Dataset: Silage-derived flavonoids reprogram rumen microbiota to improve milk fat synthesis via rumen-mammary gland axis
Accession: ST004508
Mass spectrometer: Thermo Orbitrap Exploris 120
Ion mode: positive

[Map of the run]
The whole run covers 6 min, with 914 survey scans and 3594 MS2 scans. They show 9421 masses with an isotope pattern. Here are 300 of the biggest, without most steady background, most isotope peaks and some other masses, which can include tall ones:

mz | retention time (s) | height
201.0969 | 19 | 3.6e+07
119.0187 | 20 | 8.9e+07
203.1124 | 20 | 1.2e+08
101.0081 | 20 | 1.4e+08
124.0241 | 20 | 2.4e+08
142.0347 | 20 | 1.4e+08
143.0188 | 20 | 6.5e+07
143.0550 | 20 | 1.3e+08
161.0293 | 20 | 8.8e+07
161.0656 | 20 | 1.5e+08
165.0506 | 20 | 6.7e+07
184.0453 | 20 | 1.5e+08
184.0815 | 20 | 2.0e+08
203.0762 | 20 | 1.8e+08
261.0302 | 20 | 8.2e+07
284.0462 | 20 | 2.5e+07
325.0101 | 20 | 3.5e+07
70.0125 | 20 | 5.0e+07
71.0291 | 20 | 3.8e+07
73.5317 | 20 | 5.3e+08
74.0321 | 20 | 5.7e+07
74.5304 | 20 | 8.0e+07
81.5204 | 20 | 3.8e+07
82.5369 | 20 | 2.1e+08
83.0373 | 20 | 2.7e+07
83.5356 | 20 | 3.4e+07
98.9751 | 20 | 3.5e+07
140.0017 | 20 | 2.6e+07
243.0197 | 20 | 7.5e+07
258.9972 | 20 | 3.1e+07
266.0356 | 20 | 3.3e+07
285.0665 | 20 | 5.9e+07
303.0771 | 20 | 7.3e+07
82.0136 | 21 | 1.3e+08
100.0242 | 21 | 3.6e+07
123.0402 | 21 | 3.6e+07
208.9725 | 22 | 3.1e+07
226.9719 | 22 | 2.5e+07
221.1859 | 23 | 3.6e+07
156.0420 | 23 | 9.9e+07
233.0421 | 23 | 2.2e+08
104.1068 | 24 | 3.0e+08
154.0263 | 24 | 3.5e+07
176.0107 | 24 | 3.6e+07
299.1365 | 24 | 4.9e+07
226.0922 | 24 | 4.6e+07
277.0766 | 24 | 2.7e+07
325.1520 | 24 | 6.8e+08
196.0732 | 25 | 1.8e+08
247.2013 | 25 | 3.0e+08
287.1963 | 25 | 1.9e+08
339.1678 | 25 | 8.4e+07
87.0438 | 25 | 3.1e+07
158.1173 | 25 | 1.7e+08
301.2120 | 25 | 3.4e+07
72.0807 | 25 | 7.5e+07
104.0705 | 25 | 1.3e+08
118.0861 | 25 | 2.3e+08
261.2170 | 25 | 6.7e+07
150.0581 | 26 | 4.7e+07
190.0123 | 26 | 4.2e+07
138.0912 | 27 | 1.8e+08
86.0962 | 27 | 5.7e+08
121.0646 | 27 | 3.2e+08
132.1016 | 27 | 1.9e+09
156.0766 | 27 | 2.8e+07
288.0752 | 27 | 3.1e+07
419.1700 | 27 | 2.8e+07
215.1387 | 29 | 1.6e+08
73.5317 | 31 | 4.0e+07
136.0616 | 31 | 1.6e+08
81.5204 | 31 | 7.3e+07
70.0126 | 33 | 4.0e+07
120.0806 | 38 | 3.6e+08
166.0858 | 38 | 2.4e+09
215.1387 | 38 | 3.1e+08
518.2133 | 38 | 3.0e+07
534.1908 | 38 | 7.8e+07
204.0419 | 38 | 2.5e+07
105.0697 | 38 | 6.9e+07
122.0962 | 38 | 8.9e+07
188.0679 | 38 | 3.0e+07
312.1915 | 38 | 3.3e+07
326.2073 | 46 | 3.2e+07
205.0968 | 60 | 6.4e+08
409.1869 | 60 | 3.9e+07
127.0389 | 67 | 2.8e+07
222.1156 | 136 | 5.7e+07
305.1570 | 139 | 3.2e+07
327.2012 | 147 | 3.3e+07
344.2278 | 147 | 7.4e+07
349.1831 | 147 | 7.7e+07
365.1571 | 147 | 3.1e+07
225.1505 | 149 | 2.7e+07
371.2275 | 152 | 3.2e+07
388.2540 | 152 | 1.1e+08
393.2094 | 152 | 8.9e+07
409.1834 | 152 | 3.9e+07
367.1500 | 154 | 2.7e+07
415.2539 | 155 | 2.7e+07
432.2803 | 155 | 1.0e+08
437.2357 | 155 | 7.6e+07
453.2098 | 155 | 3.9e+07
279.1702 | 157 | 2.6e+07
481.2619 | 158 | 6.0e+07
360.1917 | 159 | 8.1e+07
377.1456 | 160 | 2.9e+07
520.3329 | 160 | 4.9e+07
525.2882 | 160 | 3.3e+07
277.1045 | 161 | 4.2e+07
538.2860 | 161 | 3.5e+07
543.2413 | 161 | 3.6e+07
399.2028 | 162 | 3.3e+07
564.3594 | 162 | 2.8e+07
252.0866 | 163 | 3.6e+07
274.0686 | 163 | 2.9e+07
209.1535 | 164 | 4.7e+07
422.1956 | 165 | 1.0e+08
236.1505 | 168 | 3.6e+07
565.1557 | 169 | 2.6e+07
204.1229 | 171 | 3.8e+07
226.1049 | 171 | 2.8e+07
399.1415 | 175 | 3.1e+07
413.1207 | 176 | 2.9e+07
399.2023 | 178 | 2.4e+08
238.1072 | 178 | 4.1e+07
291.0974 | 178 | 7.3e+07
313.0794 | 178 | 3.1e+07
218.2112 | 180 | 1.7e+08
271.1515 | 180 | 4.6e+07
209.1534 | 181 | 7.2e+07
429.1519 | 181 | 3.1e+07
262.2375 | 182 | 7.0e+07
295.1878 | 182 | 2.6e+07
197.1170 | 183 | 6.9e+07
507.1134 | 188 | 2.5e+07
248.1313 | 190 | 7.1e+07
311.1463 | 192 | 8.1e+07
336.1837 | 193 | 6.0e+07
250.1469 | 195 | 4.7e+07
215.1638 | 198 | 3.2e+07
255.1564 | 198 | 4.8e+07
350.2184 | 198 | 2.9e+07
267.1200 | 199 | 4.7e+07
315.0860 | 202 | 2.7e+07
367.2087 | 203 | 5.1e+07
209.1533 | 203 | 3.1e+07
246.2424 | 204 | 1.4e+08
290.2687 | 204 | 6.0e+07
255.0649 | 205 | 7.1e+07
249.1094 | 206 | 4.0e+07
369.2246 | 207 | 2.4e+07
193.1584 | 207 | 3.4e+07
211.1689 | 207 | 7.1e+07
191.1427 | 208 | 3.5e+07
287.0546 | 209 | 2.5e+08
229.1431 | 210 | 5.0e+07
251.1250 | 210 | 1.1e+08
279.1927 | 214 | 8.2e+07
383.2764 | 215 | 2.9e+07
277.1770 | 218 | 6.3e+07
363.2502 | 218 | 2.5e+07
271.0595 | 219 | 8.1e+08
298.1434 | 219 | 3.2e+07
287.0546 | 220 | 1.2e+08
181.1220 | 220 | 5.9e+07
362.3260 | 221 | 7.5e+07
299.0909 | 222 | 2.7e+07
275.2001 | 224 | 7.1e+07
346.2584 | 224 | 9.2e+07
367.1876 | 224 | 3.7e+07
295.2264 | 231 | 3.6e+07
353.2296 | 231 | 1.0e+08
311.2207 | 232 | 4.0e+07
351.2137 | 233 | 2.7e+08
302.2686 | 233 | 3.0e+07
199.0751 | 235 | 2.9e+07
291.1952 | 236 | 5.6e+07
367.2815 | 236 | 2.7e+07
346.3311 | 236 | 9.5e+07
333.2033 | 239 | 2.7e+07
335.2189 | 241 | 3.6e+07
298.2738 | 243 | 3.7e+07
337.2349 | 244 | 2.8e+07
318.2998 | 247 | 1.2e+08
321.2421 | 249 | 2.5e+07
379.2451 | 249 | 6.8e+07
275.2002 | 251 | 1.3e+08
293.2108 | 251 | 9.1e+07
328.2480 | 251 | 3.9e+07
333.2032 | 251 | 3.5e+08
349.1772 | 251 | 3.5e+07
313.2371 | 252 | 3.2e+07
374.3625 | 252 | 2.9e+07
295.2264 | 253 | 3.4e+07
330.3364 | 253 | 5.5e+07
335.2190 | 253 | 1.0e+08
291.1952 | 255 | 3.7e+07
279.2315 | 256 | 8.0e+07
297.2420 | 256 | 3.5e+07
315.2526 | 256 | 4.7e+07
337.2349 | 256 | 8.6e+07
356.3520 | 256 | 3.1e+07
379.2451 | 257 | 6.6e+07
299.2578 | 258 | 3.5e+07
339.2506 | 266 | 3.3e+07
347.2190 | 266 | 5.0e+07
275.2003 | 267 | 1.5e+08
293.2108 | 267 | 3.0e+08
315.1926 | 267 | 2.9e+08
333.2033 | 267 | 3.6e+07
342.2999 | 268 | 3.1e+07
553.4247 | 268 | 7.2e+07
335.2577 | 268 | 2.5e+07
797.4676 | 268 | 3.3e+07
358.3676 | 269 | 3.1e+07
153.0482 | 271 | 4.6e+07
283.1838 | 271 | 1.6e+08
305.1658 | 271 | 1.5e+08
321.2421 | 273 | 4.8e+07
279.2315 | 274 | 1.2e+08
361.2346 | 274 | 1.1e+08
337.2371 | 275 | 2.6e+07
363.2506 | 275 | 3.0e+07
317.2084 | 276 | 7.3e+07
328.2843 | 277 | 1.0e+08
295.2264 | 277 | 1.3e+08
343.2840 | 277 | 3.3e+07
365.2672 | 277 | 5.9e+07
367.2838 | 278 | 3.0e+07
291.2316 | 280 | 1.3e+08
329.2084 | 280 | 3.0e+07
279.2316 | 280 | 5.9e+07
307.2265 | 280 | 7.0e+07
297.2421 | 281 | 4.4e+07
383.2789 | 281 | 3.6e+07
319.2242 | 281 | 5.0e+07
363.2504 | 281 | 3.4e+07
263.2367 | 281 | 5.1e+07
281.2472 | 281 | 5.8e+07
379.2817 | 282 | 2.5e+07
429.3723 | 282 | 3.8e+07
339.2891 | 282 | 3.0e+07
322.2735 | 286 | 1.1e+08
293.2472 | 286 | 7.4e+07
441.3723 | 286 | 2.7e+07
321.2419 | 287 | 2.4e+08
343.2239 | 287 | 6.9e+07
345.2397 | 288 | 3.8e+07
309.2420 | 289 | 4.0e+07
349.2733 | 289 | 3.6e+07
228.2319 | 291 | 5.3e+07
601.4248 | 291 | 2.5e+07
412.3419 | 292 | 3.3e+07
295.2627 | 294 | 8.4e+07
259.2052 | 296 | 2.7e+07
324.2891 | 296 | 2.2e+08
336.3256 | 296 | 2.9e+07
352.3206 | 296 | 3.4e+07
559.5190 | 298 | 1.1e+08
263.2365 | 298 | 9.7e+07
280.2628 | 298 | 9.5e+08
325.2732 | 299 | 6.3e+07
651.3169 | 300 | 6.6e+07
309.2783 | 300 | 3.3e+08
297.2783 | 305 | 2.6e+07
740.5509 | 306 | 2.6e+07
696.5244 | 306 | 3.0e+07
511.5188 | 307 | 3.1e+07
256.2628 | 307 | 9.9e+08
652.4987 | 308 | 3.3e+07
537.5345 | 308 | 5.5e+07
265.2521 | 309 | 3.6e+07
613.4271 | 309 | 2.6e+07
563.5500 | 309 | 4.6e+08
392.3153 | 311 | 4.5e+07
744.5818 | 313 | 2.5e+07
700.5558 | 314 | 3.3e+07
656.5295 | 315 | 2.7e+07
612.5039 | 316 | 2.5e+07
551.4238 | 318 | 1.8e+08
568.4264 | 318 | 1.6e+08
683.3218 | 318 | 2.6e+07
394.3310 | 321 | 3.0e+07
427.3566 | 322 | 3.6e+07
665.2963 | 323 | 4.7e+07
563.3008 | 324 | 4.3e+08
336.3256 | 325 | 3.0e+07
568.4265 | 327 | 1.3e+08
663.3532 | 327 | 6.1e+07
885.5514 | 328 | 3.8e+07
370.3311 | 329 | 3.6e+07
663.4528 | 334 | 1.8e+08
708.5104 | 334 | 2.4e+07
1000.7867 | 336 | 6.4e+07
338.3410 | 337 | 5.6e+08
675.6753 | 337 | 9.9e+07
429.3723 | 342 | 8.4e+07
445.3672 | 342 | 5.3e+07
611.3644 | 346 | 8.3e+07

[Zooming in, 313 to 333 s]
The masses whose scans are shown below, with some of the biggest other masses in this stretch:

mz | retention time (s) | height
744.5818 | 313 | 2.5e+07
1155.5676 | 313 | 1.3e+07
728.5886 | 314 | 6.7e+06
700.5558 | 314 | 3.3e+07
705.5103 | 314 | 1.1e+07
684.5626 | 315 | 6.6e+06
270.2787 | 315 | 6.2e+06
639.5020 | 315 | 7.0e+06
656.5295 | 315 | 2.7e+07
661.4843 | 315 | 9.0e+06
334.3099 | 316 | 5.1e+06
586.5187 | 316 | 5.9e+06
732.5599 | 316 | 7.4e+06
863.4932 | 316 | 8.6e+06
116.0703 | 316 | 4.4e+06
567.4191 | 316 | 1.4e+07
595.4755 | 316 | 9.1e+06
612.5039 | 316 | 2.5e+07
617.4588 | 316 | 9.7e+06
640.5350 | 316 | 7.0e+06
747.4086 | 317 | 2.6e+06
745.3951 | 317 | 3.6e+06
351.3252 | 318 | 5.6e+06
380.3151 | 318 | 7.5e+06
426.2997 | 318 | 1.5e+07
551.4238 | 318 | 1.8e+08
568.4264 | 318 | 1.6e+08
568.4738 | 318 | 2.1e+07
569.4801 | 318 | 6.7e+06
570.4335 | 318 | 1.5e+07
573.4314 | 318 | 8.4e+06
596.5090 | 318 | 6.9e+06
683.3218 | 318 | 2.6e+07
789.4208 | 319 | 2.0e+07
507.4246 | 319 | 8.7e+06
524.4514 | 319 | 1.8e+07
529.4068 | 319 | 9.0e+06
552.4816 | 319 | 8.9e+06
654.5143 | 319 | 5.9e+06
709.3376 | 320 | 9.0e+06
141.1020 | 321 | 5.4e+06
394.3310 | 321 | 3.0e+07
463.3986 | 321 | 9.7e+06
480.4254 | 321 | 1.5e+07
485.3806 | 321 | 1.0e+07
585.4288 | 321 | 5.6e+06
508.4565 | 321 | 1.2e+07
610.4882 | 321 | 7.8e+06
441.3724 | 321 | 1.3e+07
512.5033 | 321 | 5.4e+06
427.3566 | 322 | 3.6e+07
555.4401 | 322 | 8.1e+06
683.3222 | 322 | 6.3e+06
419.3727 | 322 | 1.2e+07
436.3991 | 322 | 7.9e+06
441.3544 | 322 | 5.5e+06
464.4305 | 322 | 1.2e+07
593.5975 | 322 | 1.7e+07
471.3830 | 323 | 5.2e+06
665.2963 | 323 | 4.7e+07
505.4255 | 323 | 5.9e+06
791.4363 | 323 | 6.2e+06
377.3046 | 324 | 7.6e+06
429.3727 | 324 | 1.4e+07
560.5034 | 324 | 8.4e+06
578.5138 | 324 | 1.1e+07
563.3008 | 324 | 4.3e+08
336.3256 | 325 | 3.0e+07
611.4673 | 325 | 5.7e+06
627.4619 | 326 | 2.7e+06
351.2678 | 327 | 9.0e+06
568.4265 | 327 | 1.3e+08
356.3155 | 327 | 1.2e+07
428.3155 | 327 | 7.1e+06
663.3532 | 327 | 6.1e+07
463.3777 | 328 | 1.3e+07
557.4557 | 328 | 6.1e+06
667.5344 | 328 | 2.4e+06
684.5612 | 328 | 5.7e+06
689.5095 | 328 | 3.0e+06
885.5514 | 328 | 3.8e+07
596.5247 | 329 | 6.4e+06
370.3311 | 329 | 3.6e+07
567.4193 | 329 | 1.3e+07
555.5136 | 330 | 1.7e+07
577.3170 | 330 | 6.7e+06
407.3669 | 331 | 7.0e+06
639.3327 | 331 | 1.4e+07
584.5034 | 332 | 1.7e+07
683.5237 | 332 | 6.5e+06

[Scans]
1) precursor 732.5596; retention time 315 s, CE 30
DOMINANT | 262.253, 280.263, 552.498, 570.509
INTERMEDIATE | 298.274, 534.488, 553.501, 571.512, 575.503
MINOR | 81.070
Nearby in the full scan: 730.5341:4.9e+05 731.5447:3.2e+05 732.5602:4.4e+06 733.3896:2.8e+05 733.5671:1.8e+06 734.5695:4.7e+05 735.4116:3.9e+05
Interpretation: C40H78NO10+; most likely C40H77NO10 as [M+H]+. No structure assigned. (p = 0.95). Class: Sphingolipids.
Assigned peaks:
m/z 81.070 C6H9+
m/z 262.253 C18H32N+
m/z 280.263 C18H34NO+
m/z 298.274 C18H36NO2+
m/z 534.488 C34H64NO3+
m/z 552.498 C34H66NO4+
m/z 570.509 C34H68NO5+
m/z 575.503 C37H67O4+

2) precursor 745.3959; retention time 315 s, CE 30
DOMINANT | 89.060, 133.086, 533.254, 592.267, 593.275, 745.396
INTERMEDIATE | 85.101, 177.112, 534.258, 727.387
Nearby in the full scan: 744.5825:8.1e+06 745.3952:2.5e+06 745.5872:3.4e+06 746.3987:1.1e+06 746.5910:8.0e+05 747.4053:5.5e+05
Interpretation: Precursor loses H2O to 727.387. Small ions: 133.086 C6H13O3+, 89.060 C4H9O2+, 85.101 C6H13+. Commonly read as 133.086 (polyethylene glycol unit), 89.060 (polyethylene glycol unit), though other structures fit. The spectrum may be mixed.

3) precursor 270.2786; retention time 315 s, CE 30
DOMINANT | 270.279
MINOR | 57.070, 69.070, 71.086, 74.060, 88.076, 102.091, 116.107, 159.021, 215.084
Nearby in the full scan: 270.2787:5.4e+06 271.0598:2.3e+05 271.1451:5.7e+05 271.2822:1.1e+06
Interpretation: [M+H]+ of C17H35NO; a weak lead is Heptadecanamide, CCCCCCCCCCCCCCCCC(N)=O or something close to it. (p = 0.57). Class: Fatty Acyls.
Assigned peaks:
m/z 57.070 C4H9+
m/z 69.070 C5H9+
m/z 71.086 C5H11+
m/z 74.060 C3H8NO+
m/z 88.076 C4H10NO+
m/z 102.091 C5H12NO+
m/z 116.107 C6H14NO+
m/z 270.279 precursor

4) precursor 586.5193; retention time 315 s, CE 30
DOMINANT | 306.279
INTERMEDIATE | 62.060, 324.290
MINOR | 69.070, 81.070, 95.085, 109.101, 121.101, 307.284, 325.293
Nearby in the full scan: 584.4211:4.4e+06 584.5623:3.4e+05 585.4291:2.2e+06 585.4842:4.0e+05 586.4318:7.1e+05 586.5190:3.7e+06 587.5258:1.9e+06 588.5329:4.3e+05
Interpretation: C38H68NO3+; most likely C38H67NO3 as [M+H]+. No structure assigned. (p = 0.91). Class: Fatty Acyls.
Assigned peaks:
m/z 62.060 C2H8NO+
m/z 81.070 C6H9+
m/z 95.085 C7H11+
m/z 306.279 C20H36NO+
m/z 324.290 C20H38NO2+
Ranked candidates for C38H67NO3 [M+H]+:
CCCCCC=CCC=CCCCCCCCC(=O)NCCOC(=O)CCCCCCCC=CCC=CCCCCC (in silico): 0.17
CCCCCC=CCC=CCCCCCCCC(=O)N(CCO)C(=O)CCCCCCCC=CCC=CCCCCC: 0.14
something else: 0.69

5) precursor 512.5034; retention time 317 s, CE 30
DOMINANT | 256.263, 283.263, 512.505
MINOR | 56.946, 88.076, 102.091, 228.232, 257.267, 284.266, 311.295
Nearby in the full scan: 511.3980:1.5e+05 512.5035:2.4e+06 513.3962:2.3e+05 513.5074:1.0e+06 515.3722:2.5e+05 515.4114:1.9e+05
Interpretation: The ion is C32H66NO3+. (p = 0.99).
Assigned peaks:
m/z 88.076 C4H10NO+
m/z 102.091 C5H12NO+
m/z 228.232 C14H30NO+
m/z 256.263 C16H34NO+
m/z 283.263 C18H35O2+
m/z 311.295 C20H39O2+
m/z 512.505 precursor

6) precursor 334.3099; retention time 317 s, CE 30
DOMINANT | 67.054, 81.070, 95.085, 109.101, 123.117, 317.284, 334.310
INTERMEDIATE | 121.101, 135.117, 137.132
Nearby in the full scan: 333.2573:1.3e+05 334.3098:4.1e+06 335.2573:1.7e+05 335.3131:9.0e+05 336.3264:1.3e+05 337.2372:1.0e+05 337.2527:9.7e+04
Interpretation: The ion is C22H40NO+. (p = 1.00). Class: Fatty Acyls.
Assigned peaks:
m/z 67.054 C5H7+
m/z 81.070 C6H9+
m/z 95.085 C7H11+
m/z 109.101 C8H13+
m/z 121.101 C9H13+
m/z 123.117 C9H15+
m/z 135.117 C10H15+
m/z 137.132 C10H17+
m/z 317.284 C22H37O+ loss of NH3
m/z 334.310 precursor

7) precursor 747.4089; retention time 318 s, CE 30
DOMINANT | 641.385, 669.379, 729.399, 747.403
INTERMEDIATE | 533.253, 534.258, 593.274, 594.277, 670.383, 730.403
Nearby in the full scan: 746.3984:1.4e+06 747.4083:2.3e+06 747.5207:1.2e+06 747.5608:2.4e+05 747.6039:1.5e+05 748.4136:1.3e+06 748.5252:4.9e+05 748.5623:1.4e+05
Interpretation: Precursor loses H2O to 729.399.

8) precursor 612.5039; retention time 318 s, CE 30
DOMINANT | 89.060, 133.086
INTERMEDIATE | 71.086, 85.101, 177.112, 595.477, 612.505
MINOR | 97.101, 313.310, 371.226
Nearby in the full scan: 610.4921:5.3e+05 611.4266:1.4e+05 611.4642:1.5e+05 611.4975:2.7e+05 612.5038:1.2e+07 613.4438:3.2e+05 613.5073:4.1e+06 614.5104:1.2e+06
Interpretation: [M+NH4]+ of C32H66O9; a weak lead is CCCCCCCCCCCCCCCCOCCOCCOCCOCCOCCOCCOCCOCCO or something close to it. (p = 0.53). Class: Organooxygen compounds.
Assigned peaks:
m/z 71.086 C5H11+
m/z 85.101 C6H13+
m/z 97.101 C7H13+
m/z 313.310 C20H41O2+
m/z 595.477 C32H67O9+ loss of NH3
m/z 612.505 precursor

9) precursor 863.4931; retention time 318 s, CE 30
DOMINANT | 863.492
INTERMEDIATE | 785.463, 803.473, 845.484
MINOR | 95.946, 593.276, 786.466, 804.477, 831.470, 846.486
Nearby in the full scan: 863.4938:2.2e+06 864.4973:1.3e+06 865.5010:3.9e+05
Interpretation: Precursor loses H2O to 845.484, C2H4O2 to 803.473.

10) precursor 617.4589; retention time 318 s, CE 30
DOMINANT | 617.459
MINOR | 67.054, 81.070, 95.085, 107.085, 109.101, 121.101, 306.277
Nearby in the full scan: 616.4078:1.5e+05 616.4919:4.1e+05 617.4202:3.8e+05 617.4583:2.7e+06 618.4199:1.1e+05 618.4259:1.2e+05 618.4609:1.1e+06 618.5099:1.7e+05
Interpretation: Comes out with scan 8, and together they fit one molecule, C32H66O9, as [M+NH4]+ there and [M+Na]+ here. The ion is then C32H66NaO9+.
Assigned peaks:
m/z 67.054 C5H7+
m/z 81.070 C6H9+
m/z 95.085 C7H11+
m/z 107.085 C8H11+
m/z 109.101 C8H13+
m/z 121.101 C9H13+
m/z 617.459 precursor

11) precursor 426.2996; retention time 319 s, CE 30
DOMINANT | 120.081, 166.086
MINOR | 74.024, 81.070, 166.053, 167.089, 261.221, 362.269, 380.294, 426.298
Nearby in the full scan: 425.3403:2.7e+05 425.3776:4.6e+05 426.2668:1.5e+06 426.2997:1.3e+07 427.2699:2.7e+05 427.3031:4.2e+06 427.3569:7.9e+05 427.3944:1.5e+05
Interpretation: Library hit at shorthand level: FA 18:3 amide of phenylalanine | C27H39NO3 | [M+H]+. Double-bond position and branching are not determined. Belongs to N-acyl amide.
Assigned peaks:
m/z 81.070 C6H9+
m/z 120.081 C8H10N+
m/z 166.086 C9H12NO2+
m/z 261.221 C18H29O+
m/z 380.294 C26H38NO+ loss of CH2O2
m/z 426.298 precursor

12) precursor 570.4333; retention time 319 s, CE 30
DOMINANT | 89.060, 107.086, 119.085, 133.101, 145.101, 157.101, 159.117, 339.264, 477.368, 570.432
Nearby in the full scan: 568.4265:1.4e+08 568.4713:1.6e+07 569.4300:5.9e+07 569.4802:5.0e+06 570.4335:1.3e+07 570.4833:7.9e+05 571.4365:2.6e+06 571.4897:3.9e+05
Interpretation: Tentative composition C30H61NNaO7+. Another ion of the same compound would help confirm this. (p = 0.67).
Assigned peaks:
m/z 107.086 C8H11+
m/z 119.085 C9H11+
m/z 133.101 C10H13+
m/z 145.101 C11H13+
m/z 157.101 C12H13+
m/z 159.117 C12H15+
m/z 570.432 precursor

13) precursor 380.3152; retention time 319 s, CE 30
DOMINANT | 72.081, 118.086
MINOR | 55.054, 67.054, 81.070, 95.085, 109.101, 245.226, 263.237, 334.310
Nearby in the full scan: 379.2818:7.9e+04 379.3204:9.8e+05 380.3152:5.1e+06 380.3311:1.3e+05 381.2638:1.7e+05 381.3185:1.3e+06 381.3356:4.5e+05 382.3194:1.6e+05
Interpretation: C23H42NO3+; most likely C23H41NO3 as [M+H]+. No structure assigned. (p = 0.96).
Assigned peaks:
m/z 55.054 C4H7+
m/z 67.054 C5H7+
m/z 72.081 C4H10N+
m/z 81.070 C6H9+
m/z 95.085 C7H11+
m/z 109.101 C8H13+
m/z 118.086 C5H12NO2+
m/z 245.226 C18H29+
m/z 334.310 C22H40NO+ loss of CH2O2

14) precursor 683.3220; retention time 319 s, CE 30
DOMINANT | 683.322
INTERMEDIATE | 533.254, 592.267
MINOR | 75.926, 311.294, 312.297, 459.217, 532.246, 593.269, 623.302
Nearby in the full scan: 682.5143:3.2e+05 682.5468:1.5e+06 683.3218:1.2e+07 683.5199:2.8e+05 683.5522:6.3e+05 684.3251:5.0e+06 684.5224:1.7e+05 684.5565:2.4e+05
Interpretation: Precursor loses C2H4O2 to 623.302.

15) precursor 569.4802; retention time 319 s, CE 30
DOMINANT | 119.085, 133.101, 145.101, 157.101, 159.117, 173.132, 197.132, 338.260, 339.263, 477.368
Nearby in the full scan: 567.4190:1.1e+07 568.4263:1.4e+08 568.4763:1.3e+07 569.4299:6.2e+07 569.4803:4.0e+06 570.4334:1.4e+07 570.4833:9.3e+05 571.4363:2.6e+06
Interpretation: Small ions: 173.132 C13H17+, 159.117 C12H15+, 157.101 C12H13+, 145.101 C11H13+, 133.101 C10H13+, 119.085 C9H11+. The spectrum may be mixed.

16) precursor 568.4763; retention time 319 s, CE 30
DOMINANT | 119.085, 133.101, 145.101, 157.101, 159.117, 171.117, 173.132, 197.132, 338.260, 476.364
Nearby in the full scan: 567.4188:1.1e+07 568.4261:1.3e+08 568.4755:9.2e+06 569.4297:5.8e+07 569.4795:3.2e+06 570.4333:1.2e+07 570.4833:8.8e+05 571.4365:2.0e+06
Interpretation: Small ions: 173.132 C13H17+, 171.117 C13H15+, 159.117 C12H15+, 157.101 C12H13+, 145.101 C11H13+, 133.101 C10H13+, 119.085 C9H11+. The spectrum may be mixed.

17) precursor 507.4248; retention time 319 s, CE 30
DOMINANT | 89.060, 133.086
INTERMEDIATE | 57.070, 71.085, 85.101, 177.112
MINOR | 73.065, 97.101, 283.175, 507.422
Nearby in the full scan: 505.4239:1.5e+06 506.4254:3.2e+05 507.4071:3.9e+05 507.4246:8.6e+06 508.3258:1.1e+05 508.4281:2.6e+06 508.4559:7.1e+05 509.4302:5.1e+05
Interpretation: The ion is C28H59O7+. (p = 0.96). Class: Organooxygen compounds.
Assigned peaks:
m/z 57.070 C4H9+
m/z 71.085 C5H11+
m/z 73.065 C4H9O+
m/z 85.101 C6H13+
m/z 97.101 C7H13+
m/z 283.175 C12H27O7+
m/z 507.422 precursor

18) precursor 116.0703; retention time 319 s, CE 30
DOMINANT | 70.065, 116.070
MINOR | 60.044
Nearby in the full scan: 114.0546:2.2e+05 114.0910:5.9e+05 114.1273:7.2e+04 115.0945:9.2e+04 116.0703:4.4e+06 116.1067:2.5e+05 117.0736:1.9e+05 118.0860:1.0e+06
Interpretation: Proline, O=C(O)C1CCCN1; C5H9NO2, [M+H]+. No standard was run. (p = 0.92). Class: Carboxylic acids and derivatives.
Assigned peaks:
m/z 70.065 C4H8N+ pyrrolinium (proline/pyrrolidine immonium)
m/z 116.070 precursor
Ranked candidates for C5H9NO2 [M+H]+:
Proline, O=C(O)C1CCCN1: 0.92
something else: 0.08

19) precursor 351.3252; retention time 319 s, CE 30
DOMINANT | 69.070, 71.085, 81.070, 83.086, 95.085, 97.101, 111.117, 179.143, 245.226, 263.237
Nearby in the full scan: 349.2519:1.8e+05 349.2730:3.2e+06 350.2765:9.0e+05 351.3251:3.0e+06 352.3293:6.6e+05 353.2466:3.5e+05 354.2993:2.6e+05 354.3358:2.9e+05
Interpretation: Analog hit: FA 18:1;O methyl ester | [M+H-H2O]+ | delta +56.0626 | +C4H8. (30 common, 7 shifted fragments) That gives C23H43O2+. Probably C4H8 more (longer chain); the site is not known. The link is tentative.
Assigned peaks:
m/z 69.070 C5H9+
m/z 71.085 C5H11+
m/z 81.070 C6H9+
m/z 83.086 C6H11+
m/z 95.085 C7H11+
m/z 97.101 C7H13+
m/z 111.117 C8H15+
m/z 179.143 C12H19O+
m/z 263.237 C18H31O+ loss of C5H12O

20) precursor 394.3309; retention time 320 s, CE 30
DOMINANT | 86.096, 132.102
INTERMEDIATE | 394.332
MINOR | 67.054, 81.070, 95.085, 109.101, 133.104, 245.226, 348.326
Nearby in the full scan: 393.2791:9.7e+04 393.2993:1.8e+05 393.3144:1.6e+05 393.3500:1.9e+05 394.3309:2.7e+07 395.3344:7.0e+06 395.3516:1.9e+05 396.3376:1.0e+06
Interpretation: A weak lead: FA 18:2 amide of leucine, C24H43NO3, [M+H]+. (p = 0.65).
Assigned peaks:
m/z 81.070 C6H9+
m/z 86.096 C5H12N+
m/z 95.085 C7H11+
m/z 132.102 C6H14NO2+
m/z 348.326 C23H42NO+ loss of CH2O2
m/z 394.332 precursor

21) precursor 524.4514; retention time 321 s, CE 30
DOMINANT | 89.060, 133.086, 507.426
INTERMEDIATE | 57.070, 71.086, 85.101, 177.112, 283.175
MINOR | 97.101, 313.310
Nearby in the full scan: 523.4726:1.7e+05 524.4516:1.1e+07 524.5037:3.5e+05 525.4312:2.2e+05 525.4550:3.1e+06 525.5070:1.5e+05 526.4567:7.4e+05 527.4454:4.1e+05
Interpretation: Elutes with scan 17, and together they fit one molecule, C28H58O7, as [M+H]+ there and [M+NH4]+ here. So this ion is probably C28H62NO7+.
Assigned peaks:
m/z 57.070 C4H9+
m/z 71.086 C5H11+
m/z 85.101 C6H13+
m/z 97.101 C7H13+
m/z 283.175 C12H27O7+
m/z 507.426 C28H59O7+ loss of NH3
Ranked candidates for C28H58O7 [M+NH4]+:
CCCCCCCCCCCCCCCCOCCOCCOCCOCCOCCOCCO: 0.49
something else: 0.51

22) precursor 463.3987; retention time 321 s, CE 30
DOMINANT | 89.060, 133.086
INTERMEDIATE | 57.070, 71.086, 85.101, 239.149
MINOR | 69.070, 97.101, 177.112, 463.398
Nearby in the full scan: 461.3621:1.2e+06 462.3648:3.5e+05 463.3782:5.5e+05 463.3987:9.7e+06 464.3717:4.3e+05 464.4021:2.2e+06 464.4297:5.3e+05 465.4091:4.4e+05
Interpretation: C26H55O6+; most likely C26H54O6 as [M+H]+. No structure assigned. (p = 0.96). Class: Organooxygen compounds.
Assigned peaks:
m/z 57.070 C4H9+
m/z 69.070 C5H9+
m/z 71.086 C5H11+
m/z 85.101 C6H13+
m/z 97.101 C7H13+
m/z 239.149 C10H23O6+
m/z 463.398 precursor
Ranked candidates for C26H54O6 [M+H]+:
2-[2-[2-[2-(2-hexadecoxyethoxy)ethoxy]ethoxy]ethoxy]ethanol, CCCCCCCCCCCCCCCCOCCOCCOCCOCCOCCO: 0.49
something else: 0.51

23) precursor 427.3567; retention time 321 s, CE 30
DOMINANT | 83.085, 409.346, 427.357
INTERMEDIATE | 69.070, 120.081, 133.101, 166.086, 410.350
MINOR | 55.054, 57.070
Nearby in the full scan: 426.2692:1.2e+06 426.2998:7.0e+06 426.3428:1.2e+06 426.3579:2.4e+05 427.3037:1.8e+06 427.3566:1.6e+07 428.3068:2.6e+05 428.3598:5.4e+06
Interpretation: Precursor ion composition C29H47O2+; no structure assigned.
Assigned peaks:
m/z 55.054 C4H7+
m/z 57.070 C4H9+
m/z 69.070 C5H9+
m/z 83.085 C6H11+
m/z 133.101 C10H13+
m/z 409.346 C29H45O+ loss of H2O
m/z 427.357 precursor

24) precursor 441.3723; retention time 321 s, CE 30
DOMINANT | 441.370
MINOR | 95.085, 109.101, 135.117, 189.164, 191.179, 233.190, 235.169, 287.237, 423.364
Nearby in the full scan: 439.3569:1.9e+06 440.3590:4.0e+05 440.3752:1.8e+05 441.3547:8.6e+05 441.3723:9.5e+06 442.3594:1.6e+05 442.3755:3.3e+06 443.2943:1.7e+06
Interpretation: Level 2: 11-oxo-alpha-amyrin | C30H48O2 | [M+H]+ | CC1CCC2(C)CCC3(C)C(=CC(=O)C4C5(C)CCC(O)C(C)(C)C5CCC43C)C2C1C.
Assigned peaks:
m/z 95.085 C7H11+
m/z 109.101 C8H13+
m/z 135.117 C10H15+
m/z 189.164 C14H21+
m/z 191.179 C14H23+
m/z 233.190 C16H25O+
m/z 235.169 C15H23O2+
m/z 287.237 C20H31O+
m/z 441.370 precursor

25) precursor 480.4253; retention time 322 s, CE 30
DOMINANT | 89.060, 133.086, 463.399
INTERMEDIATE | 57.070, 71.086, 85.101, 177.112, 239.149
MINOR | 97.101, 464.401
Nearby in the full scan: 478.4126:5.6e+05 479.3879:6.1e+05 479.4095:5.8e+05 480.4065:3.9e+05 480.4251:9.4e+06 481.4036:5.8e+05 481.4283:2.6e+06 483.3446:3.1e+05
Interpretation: Appears at about the same time as scan 22, and together they fit one molecule, C26H54O6, as [M+H]+ there and [M+NH4]+ here. The ion is then C26H58NO6+.
Assigned peaks:
m/z 57.070 C4H9+
m/z 71.086 C5H11+
m/z 85.101 C6H13+
m/z 97.101 C7H13+
m/z 239.149 C10H23O6+
m/z 463.399 C26H55O6+ loss of NH3
Ranked candidates for C26H54O6 [M+NH4]+:
2-[2-[2-[2-(2-hexadecoxyethoxy)ethoxy]ethoxy]ethoxy]ethanol, CCCCCCCCCCCCCCCCOCCOCCOCCOCCOCCO: 0.48
something else: 0.52

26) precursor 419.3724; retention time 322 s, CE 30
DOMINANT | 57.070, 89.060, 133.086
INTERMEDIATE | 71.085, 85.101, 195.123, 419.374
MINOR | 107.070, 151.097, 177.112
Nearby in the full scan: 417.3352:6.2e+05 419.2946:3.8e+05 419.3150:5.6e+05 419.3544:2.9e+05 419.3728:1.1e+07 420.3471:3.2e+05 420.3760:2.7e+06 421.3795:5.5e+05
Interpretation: The ion is C24H51O5+. (p = 0.99). Class: Organooxygen compounds.
Assigned peaks:
m/z 57.070 C4H9+
m/z 71.085 C5H11+
m/z 85.101 C6H13+
m/z 107.070 C4H11O3+
m/z 151.097 C6H15O4+
m/z 195.123 C8H19O5+
m/z 419.374 precursor

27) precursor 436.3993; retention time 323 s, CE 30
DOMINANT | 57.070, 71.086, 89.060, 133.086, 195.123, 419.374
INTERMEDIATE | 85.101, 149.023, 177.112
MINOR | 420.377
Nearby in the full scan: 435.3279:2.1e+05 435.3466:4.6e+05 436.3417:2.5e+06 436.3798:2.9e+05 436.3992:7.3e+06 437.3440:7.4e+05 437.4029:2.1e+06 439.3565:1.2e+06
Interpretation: Comes out with scan 26, and the two masses fit one molecule, C24H50O5, as [M+H]+ there and [M+NH4]+ here. That would make the ion C24H54NO5+.
Assigned peaks:
m/z 57.070 C4H9+
m/z 71.086 C5H11+
m/z 85.101 C6H13+
m/z 195.123 C8H19O5+
m/z 419.374 C24H51O5+ loss of NH3
Ranked candidates for C24H50O5 [M+NH4]+:
2-[2-[2-(2-hexadecoxyethoxy)ethoxy]ethoxy]ethanol, CCCCCCCCCCCCCCCCOCCOCCOCCOCCO: 0.43
something else: 0.57

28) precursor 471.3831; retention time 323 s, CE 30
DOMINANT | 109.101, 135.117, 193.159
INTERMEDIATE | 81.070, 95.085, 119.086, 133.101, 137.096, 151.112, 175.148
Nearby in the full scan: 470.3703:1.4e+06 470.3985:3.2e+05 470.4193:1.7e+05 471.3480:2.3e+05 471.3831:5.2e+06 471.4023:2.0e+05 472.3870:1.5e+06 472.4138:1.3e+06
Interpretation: Tentative composition C31H51O3+. (p = 0.53).
Assigned peaks:
m/z 81.070 C6H9+
m/z 95.085 C7H11+
m/z 109.101 C8H13+
m/z 119.086 C9H11+
m/z 133.101 C10H13+
m/z 135.117 C10H15+
m/z 137.096 C9H13O+
m/z 151.112 C10H15O+
m/z 175.148 C13H19+
m/z 193.159 C13H21O+

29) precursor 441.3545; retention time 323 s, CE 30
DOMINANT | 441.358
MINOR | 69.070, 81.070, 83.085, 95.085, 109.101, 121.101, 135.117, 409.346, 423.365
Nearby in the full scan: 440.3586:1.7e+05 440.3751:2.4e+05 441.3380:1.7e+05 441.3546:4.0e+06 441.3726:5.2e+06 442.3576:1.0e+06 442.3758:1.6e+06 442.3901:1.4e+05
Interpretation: Elutes with scan 27, and together they fit one molecule, C24H50O5, as [M+NH4]+ there and [M+Na]+ here. From this scan alone: Small ions: 135.117 C10H15+, 121.101 C9H13+, 109.101 C8H13+, 95.085 C7H11+, 83.085 C6H11+, 81.070 C6H9+, 69.070 C5H9+. The spectrum may be mixed.

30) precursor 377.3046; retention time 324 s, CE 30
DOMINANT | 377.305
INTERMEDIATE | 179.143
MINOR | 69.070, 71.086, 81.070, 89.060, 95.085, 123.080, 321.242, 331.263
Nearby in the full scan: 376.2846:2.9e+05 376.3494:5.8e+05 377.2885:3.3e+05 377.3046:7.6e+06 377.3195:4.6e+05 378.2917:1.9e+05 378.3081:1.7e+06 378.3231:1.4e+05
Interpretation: The ion is C24H41O3+. (p = 0.99). Class: Fatty Acyls.
Assigned peaks:
m/z 69.070 C5H9+
m/z 71.086 C5H11+
m/z 81.070 C6H9+
m/z 95.085 C7H11+
m/z 123.080 C8H11O+
m/z 179.143 C12H19O+
m/z 321.242 C20H33O3+ loss of C4H8
m/z 331.263 C22H35O2+ loss of C2H6O
m/z 377.305 precursor

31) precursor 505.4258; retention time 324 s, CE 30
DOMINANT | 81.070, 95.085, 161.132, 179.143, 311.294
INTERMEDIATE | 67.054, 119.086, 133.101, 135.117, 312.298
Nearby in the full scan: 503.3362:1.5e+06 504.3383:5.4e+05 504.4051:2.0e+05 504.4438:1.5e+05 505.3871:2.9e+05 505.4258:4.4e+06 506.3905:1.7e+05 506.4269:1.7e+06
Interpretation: Formula candidates: C32H57O4+, score 0.54. The first would be C32H56O4 as [M+H]+. If C32H57O4+: assigned ions: 311.294 C20H39O2+, 179.143 C12H19O+, 161.132 C12H17+, 135.117 C10H15+, 133.101 C10H13+, 119.086 C9H11+, 95.085 C7H11+, 81.070 C6H9+, 67.054 C5H7+.

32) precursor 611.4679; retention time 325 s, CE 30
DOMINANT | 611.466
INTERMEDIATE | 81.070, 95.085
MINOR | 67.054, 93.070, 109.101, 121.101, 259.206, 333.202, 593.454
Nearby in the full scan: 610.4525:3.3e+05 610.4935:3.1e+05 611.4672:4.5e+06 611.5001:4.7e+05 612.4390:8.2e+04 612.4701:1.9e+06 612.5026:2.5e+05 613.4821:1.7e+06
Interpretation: Level 3: related to DG 36:6, with -H2 (-2.0157 Da). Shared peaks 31, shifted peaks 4. So [M+H]+ of C39H62O5. Probably two fewer hydrogens (one more ring or double bond); the site is not known. The link is tentative.
Assigned peaks:
m/z 67.054 C5H7+
m/z 81.070 C6H9+
m/z 93.070 C7H9+
m/z 95.085 C7H11+
m/z 109.101 C8H13+
m/z 121.101 C9H13+
m/z 259.206 C18H27O+
m/z 611.466 precursor

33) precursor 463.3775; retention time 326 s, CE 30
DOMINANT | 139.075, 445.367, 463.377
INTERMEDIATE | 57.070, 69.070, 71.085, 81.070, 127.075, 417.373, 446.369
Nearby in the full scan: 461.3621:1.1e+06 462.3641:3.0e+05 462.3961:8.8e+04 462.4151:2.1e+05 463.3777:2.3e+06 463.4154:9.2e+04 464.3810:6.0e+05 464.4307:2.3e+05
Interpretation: The ion is C29H51O4+. (p = 0.99).
Assigned peaks:
m/z 57.070 C4H9+
m/z 69.070 C5H9+
m/z 71.085 C5H11+
m/z 81.070 C6H9+
m/z 127.075 C7H11O2+
m/z 139.075 C8H11O2+
m/z 417.373 C28H49O2+ loss of CH2O2
m/z 445.367 C29H49O3+ loss of H2O
m/z 463.377 precursor

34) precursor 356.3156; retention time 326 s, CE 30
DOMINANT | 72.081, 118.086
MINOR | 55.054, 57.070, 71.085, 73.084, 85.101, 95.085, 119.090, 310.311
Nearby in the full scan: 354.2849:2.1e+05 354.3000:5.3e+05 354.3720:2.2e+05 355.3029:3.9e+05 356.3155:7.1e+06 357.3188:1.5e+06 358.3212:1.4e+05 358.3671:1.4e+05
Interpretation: C21H42NO3+; most likely C21H41NO3 as [M+H]+. No structure assigned. (p = 0.99).
Assigned peaks:
m/z 57.070 C4H9+
m/z 71.085 C5H11+
m/z 72.081 C4H10N+
m/z 118.086 C5H12NO2+

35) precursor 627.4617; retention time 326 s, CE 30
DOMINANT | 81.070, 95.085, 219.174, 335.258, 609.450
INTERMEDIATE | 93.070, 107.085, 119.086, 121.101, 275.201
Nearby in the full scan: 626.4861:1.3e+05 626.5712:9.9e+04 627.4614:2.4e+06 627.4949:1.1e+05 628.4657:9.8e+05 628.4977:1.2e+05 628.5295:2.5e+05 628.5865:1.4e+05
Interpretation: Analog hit: DG 36:6 | [M+H]+ | delta +13.9793 | +O -H2. (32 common, 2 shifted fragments) That gives C39H62O6 ([M+H]+). Treat the relationship as a lead only.
Assigned peaks:
m/z 81.070 C6H9+
m/z 93.070 C7H9+
m/z 95.085 C7H11+
m/z 107.085 C8H11+
m/z 119.086 C9H11+
m/z 121.101 C9H13+
m/z 335.258 C21H35O3+

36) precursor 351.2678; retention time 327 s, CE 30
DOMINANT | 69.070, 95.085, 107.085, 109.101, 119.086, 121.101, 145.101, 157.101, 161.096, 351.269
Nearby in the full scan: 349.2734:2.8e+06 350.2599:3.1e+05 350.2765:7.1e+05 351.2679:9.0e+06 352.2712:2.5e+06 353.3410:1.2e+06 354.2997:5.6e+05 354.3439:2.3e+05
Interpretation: Precursor ion composition C25H35O+; no structure assigned.
Assigned peaks:
m/z 69.070 C5H9+
m/z 95.085 C7H11+
m/z 107.085 C8H11+
m/z 109.101 C8H13+
m/z 119.086 C9H11+
m/z 121.101 C9H13+
m/z 145.101 C11H13+
m/z 157.101 C12H13+
m/z 161.096 C11H13O+
m/z 351.269 precursor

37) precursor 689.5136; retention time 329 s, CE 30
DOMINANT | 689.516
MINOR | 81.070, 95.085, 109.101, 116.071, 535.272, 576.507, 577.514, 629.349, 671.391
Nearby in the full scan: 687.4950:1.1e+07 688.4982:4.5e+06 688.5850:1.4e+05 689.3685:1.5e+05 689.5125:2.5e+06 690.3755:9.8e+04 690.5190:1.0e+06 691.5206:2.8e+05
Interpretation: Small ions: 116.071 C5H10NO2+, 109.101 C8H13+, 95.085 C7H11+, 81.070 C6H9+.

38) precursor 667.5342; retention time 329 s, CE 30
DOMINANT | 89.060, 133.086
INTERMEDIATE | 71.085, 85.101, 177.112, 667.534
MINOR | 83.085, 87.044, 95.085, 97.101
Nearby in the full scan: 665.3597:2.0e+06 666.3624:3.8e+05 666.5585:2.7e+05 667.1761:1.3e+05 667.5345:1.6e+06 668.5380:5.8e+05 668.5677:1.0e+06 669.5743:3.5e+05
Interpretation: C36H75O10+; most likely C36H74O10 as [M+H]+. No structure assigned. (p = 0.88). Class: Organooxygen compounds.
Assigned peaks:
m/z 71.085 C5H11+
m/z 83.085 C6H11+
m/z 85.101 C6H13+
m/z 87.044 C4H7O2+
m/z 95.085 C7H11+
m/z 97.101 C7H13+
m/z 667.534 precursor
Ranked candidates for C36H74O10 [M+H]+:
CCCCCCCCCCCCCCCCCCOCCOCCOCCOCCOCCOCCOCCOCCOCCO: 0.53
something else: 0.47

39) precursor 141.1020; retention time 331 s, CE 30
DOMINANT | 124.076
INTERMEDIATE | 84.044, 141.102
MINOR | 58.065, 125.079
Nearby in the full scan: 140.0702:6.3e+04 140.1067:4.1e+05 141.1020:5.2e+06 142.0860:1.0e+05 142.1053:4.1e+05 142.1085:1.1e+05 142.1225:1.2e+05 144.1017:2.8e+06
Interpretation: The ion is C7H13N2O+. (p = 1.00).
Assigned peaks:
m/z 58.065 C3H8N+ loss of C4H5NO
m/z 84.044 C4H6NO+ loss of C3H7N
m/z 124.076 C7H10NO+ loss of NH3
m/z 141.102 precursor

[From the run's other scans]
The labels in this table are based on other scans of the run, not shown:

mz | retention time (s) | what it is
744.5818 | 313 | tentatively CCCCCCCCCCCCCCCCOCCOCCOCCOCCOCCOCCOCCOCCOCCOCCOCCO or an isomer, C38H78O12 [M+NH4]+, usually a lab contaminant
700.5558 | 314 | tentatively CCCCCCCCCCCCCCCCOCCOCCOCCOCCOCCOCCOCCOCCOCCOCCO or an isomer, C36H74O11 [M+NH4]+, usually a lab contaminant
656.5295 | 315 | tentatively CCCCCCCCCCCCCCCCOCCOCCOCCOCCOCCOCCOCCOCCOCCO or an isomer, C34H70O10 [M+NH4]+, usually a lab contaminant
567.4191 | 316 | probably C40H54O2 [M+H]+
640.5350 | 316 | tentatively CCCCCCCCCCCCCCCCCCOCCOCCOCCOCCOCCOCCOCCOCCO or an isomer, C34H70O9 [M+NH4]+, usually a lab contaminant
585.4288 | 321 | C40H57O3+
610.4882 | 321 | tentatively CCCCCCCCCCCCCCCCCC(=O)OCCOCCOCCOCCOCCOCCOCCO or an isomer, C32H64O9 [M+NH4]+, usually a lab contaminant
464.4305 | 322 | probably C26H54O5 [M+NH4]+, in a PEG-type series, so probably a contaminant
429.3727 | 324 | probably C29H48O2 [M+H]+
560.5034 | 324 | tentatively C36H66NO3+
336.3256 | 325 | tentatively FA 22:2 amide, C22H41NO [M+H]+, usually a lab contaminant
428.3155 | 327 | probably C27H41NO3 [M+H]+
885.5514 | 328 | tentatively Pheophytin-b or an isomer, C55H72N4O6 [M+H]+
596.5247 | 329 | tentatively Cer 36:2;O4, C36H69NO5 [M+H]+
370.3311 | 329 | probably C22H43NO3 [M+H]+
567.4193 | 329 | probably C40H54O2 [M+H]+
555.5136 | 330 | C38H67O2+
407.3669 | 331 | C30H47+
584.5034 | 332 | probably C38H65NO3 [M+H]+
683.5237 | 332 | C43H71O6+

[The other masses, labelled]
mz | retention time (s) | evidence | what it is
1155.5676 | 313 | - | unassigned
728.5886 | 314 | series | likely a PEG-type polymer or detergent, in a series 44.026 Da apart in neutral mass
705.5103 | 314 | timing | probably [M+Na]+ of the molecule that gives 700.5558 (C36H74O11), usually a lab contaminant
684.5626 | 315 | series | likely a PEG-type polymer or detergent, in a series 44.026 Da apart in neutral mass
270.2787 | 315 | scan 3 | tentatively Heptadecanamide or an isomer, C17H35NO [M+H]+, usually a lab contaminant
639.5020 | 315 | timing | probably [M+H]+ of the molecule that gives 656.5295 (tentatively CCCCCCCCCCCCCCCCOCCOCCOCCOCCOCCOCCOCCOCCOCCO or an isomer), usually a lab contaminant
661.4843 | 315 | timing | probably [M+Na]+ of the molecule that gives 656.5295 (tentatively CCCCCCCCCCCCCCCCOCCOCCOCCOCCOCCOCCOCCOCCOCCO or an isomer), usually a lab contaminant
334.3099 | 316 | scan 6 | C22H40NO+
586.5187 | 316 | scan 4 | probably C38H67NO3 [M+H]+
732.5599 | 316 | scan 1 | probably C40H77NO10 [M+H]+
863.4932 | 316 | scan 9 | unassigned
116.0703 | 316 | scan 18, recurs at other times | Proline, C5H9NO2 [M+H]+ (perhaps background, or a peak's tail)
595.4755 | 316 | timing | probably [M+H]+ of the molecule that gives 612.5039 (tentatively CCCCCCCCCCCCCCCCOCCOCCOCCOCCOCCOCCOCCOCCO or an isomer), usually a lab contaminant
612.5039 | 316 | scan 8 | tentatively CCCCCCCCCCCCCCCCOCCOCCOCCOCCOCCOCCOCCOCCO or an isomer, C32H66O9 [M+NH4]+, usually a lab contaminant
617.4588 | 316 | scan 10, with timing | probably [M+Na]+ of the molecule that gives 612.5039 (tentatively CCCCCCCCCCCCCCCCOCCOCCOCCOCCOCCOCCOCCOCCO or an isomer), usually a lab contaminant
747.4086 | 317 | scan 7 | unassigned
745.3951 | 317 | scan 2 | unassigned
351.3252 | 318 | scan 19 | C23H43O2+
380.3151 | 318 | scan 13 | probably C23H41NO3 [M+H]+
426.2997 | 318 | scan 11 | putatively FA 18:3 amide of phenylalanine, C27H39NO3 [M+H]+
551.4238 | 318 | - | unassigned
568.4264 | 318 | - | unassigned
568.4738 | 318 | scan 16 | unassigned
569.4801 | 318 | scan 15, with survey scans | probably an isotope peak of 568.4738
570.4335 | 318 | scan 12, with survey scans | probably an isotope peak of 568.4264, and not the ion that its scan alone suggests
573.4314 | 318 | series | likely a PEG-type polymer or detergent, in a series 44.026 Da apart in neutral mass
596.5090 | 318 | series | likely a PEG-type polymer or detergent, in a series 44.026 Da apart in neutral mass
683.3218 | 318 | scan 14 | unassigned
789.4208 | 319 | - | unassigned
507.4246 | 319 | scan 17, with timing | probably [M+H]+ of the molecule that gives 524.4514 (C28H58O7)
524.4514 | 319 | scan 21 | probably C28H58O7 [M+NH4]+
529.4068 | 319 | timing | probably [M+Na]+ of the molecule that gives 524.4514 (C28H58O7)
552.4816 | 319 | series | likely a PEG-type polymer or detergent, in a series 44.026 Da apart in neutral mass
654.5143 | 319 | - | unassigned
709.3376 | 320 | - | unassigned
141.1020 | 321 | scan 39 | C7H13N2O+
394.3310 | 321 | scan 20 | tentatively FA 18:2 amide of leucine, C24H43NO3 [M+H]+
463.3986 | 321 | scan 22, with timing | probably [M+H]+ of the molecule that gives 480.4254 (C26H54O6)
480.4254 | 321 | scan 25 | probably C26H54O6 [M+NH4]+
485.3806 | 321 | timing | probably [M+Na]+ of the molecule that gives 480.4254 (C26H54O6)
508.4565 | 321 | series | likely a PEG-type polymer or detergent, in a series 44.026 Da apart in neutral mass
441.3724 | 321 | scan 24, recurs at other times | putatively 11-oxo-alpha-amyrin, C30H48O2 [M+H]+ (perhaps background, or a peak's tail)
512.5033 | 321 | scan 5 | C32H66NO3+
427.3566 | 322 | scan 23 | C29H47O2+
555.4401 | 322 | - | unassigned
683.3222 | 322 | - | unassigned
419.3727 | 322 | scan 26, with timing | probably [M+H]+ of the molecule that gives 436.3991 (C24H50O5)
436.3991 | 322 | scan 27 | probably C24H50O5 [M+NH4]+
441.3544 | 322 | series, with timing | probably [M+Na]+ of the molecule that gives 436.3991 (C24H50O5)
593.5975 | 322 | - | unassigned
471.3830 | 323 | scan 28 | tentatively C31H51O3+
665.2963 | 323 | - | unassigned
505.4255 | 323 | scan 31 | unassigned
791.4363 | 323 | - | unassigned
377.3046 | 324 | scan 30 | C24H41O3+
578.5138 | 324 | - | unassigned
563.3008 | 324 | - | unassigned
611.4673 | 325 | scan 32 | probably C39H62O5 [M+H]+
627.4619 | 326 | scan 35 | probably C39H62O6 [M+H]+
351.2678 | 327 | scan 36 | C25H35O+
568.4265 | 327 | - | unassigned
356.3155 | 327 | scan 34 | probably C21H41NO3 [M+H]+
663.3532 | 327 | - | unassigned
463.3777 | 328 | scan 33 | C29H51O4+
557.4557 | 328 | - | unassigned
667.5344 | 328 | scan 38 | probably C36H74O10 [M+H]+
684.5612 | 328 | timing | probably [M+NH4]+ of the molecule that gives 667.5344 (C36H74O10)
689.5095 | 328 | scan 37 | unassigned
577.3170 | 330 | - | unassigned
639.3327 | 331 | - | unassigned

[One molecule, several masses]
- At 314 s, 2 masses probably come from one molecule, tentatively CCCCCCCCCCCCCCCCOCCOCCOCCOCCOCCOCCOCCOCCOCCOCCO or an isomer (C36H74O11), usually a lab contaminant: 700.5558 [M+NH4]+ and 705.5103 [M+Na]+.
- At 315 s, 3 masses probably come from one molecule, tentatively CCCCCCCCCCCCCCCCOCCOCCOCCOCCOCCOCCOCCOCCOCCO or an isomer (C34H70O10), usually a lab contaminant: 656.5295 [M+NH4]+, 639.5020 [M+H]+ and 661.4843 [M+Na]+.
- At 316 s, 3 masses probably come from one molecule, tentatively CCCCCCCCCCCCCCCCOCCOCCOCCOCCOCCOCCOCCOCCO or an isomer (C32H66O9), usually a lab contaminant: 612.5039 [M+NH4]+, 595.4755 [M+H]+ and 617.4588 [M+Na]+.
- At 319 s, 3 masses probably come from one molecule, C28H58O7: 524.4514 [M+NH4]+, 507.4246 [M+H]+ and 529.4068 [M+Na]+.
- At 321 s, 3 masses probably come from one molecule, C26H54O6: 480.4254 [M+NH4]+, 463.3986 [M+H]+ and 485.3806 [M+Na]+.
- At 322 s, 3 masses probably come from one molecule, C24H50O5: 436.3991 [M+NH4]+, 419.3727 [M+H]+ and 441.3544 [M+Na]+.
- At 328 s, 2 masses probably come from one molecule, C36H74O10: 667.5344 [M+H]+ and 684.5612 [M+NH4]+.